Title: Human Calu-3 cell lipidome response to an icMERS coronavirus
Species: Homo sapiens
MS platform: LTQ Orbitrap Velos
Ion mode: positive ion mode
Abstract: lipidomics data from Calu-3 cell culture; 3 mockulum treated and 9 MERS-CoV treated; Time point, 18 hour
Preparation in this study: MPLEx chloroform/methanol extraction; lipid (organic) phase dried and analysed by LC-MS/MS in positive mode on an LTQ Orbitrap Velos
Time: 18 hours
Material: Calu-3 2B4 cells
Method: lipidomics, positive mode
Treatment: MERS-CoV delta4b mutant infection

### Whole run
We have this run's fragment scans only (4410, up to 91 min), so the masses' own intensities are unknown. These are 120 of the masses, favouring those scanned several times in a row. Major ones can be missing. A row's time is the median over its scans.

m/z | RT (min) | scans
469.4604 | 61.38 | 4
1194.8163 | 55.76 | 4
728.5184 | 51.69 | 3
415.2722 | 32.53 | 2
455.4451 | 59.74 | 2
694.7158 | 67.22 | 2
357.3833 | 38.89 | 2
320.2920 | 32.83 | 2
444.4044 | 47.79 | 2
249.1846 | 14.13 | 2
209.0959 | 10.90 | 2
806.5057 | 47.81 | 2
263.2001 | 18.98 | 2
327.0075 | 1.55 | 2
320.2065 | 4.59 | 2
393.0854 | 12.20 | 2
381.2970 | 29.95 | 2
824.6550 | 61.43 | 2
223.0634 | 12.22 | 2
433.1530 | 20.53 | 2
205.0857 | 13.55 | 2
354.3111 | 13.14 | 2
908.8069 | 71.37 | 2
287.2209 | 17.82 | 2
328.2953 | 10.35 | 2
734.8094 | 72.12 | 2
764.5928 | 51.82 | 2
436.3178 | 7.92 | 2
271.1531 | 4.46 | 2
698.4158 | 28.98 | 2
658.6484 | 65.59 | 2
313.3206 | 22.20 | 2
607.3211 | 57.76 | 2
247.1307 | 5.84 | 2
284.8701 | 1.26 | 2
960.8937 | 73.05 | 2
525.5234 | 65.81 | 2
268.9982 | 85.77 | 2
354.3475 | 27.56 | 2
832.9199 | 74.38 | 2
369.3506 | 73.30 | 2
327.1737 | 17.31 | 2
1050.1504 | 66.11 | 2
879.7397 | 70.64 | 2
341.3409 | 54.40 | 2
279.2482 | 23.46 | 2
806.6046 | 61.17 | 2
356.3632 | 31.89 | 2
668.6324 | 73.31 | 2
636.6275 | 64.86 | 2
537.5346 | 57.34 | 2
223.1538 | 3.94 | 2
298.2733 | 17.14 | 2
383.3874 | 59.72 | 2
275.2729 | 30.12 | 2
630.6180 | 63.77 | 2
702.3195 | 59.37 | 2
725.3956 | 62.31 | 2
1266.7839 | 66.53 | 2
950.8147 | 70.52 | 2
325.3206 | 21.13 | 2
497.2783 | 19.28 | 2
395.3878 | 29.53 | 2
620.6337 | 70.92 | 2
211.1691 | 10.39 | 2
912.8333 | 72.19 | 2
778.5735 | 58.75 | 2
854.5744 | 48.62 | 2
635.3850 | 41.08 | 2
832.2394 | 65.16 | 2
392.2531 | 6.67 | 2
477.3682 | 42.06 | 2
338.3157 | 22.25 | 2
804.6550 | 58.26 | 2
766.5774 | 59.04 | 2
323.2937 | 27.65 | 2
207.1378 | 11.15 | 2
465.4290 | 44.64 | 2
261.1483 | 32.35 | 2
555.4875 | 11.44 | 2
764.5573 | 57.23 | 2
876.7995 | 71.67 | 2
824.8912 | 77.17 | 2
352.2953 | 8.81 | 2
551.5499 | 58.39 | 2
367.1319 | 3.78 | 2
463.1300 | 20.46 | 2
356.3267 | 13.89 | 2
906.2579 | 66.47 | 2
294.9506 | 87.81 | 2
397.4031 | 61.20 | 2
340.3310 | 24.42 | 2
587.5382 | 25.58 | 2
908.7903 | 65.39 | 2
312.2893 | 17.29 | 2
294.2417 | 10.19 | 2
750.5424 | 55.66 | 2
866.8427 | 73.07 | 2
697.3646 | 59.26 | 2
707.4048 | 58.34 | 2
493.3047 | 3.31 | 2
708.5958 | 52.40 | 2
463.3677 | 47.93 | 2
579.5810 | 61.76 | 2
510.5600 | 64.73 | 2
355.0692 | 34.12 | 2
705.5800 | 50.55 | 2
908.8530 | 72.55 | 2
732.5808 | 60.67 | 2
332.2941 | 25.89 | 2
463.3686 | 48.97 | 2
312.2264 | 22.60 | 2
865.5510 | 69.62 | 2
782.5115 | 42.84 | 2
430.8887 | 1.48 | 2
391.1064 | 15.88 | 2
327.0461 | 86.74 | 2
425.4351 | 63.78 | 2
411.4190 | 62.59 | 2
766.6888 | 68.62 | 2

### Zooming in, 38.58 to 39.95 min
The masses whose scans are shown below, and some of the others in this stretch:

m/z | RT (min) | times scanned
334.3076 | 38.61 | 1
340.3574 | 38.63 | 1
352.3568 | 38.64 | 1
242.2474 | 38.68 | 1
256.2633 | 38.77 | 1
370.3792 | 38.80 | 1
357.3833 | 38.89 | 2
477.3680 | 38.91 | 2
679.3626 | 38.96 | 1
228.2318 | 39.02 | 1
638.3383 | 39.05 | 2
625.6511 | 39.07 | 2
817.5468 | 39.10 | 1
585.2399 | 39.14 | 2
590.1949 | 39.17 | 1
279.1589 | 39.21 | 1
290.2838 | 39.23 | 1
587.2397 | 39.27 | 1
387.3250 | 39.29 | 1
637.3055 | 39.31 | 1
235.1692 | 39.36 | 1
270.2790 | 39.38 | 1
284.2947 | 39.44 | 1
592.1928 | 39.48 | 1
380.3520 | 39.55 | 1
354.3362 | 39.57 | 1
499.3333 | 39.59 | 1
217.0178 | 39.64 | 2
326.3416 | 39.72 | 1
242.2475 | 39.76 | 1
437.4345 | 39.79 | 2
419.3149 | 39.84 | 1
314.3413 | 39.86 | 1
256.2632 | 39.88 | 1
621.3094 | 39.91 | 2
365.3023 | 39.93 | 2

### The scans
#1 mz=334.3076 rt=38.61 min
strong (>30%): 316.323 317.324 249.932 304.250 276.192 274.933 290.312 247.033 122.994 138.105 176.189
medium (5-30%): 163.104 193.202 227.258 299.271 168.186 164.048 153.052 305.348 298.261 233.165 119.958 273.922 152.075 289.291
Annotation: Best ion formula, uncertain: C20H41NNaO+. This ion alone may not settle the call.

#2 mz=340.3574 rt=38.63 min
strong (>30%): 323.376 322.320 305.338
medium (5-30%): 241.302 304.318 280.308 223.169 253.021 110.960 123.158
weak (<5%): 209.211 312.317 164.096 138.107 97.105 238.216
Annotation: Best ion formula, uncertain: C22H46NO+. A better scan would help confirm this.

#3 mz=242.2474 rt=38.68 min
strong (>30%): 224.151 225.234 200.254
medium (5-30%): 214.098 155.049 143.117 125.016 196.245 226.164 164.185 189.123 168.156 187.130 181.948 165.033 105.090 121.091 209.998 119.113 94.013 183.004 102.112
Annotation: Best ion formula, uncertain: C15H32NO+. A better scan would help confirm this. Some main peaks are unassigned, so the spectrum may be mixed.

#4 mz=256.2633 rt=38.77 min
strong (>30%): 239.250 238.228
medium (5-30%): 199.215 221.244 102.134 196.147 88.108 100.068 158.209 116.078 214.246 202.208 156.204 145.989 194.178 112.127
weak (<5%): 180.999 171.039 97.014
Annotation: Best ion formula, uncertain: C16H34NO+. Some main peaks are unassigned, so the spectrum may be mixed.

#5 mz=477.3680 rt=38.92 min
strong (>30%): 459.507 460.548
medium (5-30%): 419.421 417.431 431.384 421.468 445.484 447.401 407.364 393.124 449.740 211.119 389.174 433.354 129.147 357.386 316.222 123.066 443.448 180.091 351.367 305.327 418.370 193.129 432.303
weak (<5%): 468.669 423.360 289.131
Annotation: Best ion formula, uncertain: C28H49N2O4+. A better scan would help confirm this. Some main peaks are unassigned, so the spectrum may be mixed.

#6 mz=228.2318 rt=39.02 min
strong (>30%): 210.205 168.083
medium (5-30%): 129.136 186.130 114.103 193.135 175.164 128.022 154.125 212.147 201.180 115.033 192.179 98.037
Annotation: Best ion formula, uncertain: C14H30NO+. A better scan would help confirm this. Some main peaks are unassigned, so the spectrum may be mixed.

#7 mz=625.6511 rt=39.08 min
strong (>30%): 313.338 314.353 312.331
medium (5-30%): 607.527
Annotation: Best ion formula, uncertain: C40H83N2O2+. The selected precursor is its M+2 isotope peak.

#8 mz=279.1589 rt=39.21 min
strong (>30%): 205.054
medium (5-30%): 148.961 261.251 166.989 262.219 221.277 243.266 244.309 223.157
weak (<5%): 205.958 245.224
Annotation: Composition C16H23O4+; not identified further. A better scan would help confirm this. Some main peaks are unassigned, so the spectrum may be mixed.

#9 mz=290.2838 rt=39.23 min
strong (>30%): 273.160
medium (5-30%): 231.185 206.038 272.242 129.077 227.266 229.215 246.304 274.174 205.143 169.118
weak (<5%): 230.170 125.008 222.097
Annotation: Best ion formula, uncertain: C20H36N+. Some main peaks are unassigned, so the spectrum may be mixed.

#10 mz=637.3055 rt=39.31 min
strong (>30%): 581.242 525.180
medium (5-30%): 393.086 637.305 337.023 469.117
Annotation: Mass differences fit C4H8 to 581.242. Tentative formulas, best first: C29H49O15+, score 0.85. Top candidate: [M+H]+ of C29H48O15. If C29H49O15+: assigned ions: 581.242 C25H41O15+, 525.180 C21H33O15+, 469.117 C17H25O15+, 393.086 C11H21O15+.

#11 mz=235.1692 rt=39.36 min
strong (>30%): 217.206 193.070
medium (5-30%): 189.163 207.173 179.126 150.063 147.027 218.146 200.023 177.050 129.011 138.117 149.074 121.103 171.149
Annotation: Mass differences fit CH2O2 to 189.163.

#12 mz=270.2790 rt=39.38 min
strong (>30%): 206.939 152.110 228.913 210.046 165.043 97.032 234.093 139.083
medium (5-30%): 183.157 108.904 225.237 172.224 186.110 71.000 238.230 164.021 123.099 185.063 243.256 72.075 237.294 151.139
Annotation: Best ion formula, uncertain: C17H36NO+. A better scan would help confirm this. Some main peaks are unassigned, so the spectrum may be mixed.

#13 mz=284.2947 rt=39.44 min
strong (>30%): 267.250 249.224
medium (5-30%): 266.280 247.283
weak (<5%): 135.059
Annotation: Best ion formula, uncertain: C18H38NO+. Some main peaks are unassigned, so the spectrum may be mixed.

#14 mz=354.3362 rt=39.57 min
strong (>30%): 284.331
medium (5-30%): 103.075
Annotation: C22H44NO2+; most likely C22H43NO2 as [M+H]+. No structure assigned.
Peaks: 103.075 = C5H11O2+ | 284.331 = C19H42N+ loss of C3H2O2

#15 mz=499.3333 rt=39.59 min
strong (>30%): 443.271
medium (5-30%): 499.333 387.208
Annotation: Best ion formula, uncertain: C31H48O3P+. Likely class: Benzene and substituted derivatives.
Peaks: 387.208 = C23H32O3P+ | 443.271 = C27H40O3P+ loss of C4H8 | 499.333 = C31H48O3P+ (precursor)

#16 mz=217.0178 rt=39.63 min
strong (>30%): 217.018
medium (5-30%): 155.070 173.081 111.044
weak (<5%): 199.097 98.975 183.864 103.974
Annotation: Fragments with one fitting formula: 111.044 C6H7O2+.

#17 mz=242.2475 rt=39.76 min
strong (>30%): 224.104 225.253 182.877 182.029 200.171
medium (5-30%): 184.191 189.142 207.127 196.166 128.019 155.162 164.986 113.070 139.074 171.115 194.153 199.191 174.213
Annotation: Best ion formula, uncertain: C15H32NO+. A better scan would help confirm this. Some main peaks are unassigned, so the spectrum may be mixed.

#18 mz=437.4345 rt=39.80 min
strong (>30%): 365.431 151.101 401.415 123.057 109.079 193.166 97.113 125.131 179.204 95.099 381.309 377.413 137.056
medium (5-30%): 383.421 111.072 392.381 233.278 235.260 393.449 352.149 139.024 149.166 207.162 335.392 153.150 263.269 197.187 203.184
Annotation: Composition C29H57O2+; not identified further. A better scan would help confirm this. Some main peaks are unassigned, so the spectrum may be mixed.

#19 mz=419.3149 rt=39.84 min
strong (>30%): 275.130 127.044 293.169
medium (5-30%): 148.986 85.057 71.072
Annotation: Best ion formula, uncertain: C26H43O4+. A better scan would help confirm this. Some main peaks are unassigned, so the spectrum may be mixed.

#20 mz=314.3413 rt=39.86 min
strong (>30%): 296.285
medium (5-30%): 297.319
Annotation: Best ion formula, uncertain: C20H44NO+.

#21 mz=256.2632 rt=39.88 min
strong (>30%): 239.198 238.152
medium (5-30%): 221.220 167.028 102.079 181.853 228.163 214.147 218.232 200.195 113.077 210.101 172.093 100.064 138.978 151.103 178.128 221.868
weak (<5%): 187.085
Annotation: Best ion formula, uncertain: C16H34NO+. A better scan would help confirm this. Some main peaks are unassigned, so the spectrum may be mixed.

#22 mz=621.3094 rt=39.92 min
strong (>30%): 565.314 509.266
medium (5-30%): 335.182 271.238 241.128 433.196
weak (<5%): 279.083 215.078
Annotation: Composition C33H51O7P2+; not identified further. A better scan would help confirm this. Some main peaks are unassigned, so the spectrum may be mixed.

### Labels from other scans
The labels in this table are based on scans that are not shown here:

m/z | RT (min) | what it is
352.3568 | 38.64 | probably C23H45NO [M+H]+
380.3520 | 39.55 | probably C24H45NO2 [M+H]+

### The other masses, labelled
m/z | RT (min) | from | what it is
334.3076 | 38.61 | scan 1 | tentatively C20H41NNaO+
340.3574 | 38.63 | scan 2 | tentatively C22H46NO+
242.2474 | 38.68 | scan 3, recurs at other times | tentatively C15H32NO+ (the spectrum may be mixed) (perhaps background, or a peak's tail)
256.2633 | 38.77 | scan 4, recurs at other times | tentatively C16H34NO+ (the spectrum may be mixed) (perhaps background, or a peak's tail)
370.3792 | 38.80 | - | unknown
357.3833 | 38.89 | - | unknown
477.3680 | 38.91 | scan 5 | tentatively C28H49N2O4+ (the spectrum may be mixed)
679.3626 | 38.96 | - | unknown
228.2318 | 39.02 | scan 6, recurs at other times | tentatively C14H30NO+ (the spectrum may be mixed) (perhaps background, or a peak's tail)
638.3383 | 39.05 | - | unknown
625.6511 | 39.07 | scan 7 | perhaps an isotope peak of C40H83N2O2+
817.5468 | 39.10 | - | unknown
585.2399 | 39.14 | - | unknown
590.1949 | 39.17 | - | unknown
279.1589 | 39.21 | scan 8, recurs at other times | probably C16H23O4+ (the spectrum may be mixed) (perhaps background, or a peak's tail)
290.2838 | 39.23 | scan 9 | tentatively C20H36N+ (the spectrum may be mixed)
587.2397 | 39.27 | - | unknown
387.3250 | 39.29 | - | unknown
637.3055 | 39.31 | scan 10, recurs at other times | unknown (perhaps background, or a peak's tail)
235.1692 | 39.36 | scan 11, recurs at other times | unknown (perhaps background, or a peak's tail)
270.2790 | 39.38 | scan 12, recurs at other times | tentatively C17H36NO+ (the spectrum may be mixed) (perhaps background, or a peak's tail)
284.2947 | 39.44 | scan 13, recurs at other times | tentatively C18H38NO+ (the spectrum may be mixed) (perhaps background, or a peak's tail)
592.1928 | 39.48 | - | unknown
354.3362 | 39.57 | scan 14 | probably C22H43NO2 [M+H]+
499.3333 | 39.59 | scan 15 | tentatively C31H48O3P+
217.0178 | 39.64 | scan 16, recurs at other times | unknown (perhaps background, or a peak's tail)
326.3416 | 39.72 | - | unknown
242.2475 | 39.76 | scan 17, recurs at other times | tentatively C15H32NO+ (the spectrum may be mixed) (perhaps background, or a peak's tail)
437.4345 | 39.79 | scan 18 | probably C29H57O2+ (the spectrum may be mixed)
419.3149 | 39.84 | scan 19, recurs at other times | tentatively C26H43O4+ (the spectrum may be mixed) (perhaps background, or a peak's tail)
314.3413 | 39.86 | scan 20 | tentatively C20H44NO+
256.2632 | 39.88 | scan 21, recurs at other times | tentatively C16H34NO+ (the spectrum may be mixed) (perhaps background, or a peak's tail)
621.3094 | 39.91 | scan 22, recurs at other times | probably C33H51O7P2+ (the spectrum may be mixed) (perhaps background, or a peak's tail)
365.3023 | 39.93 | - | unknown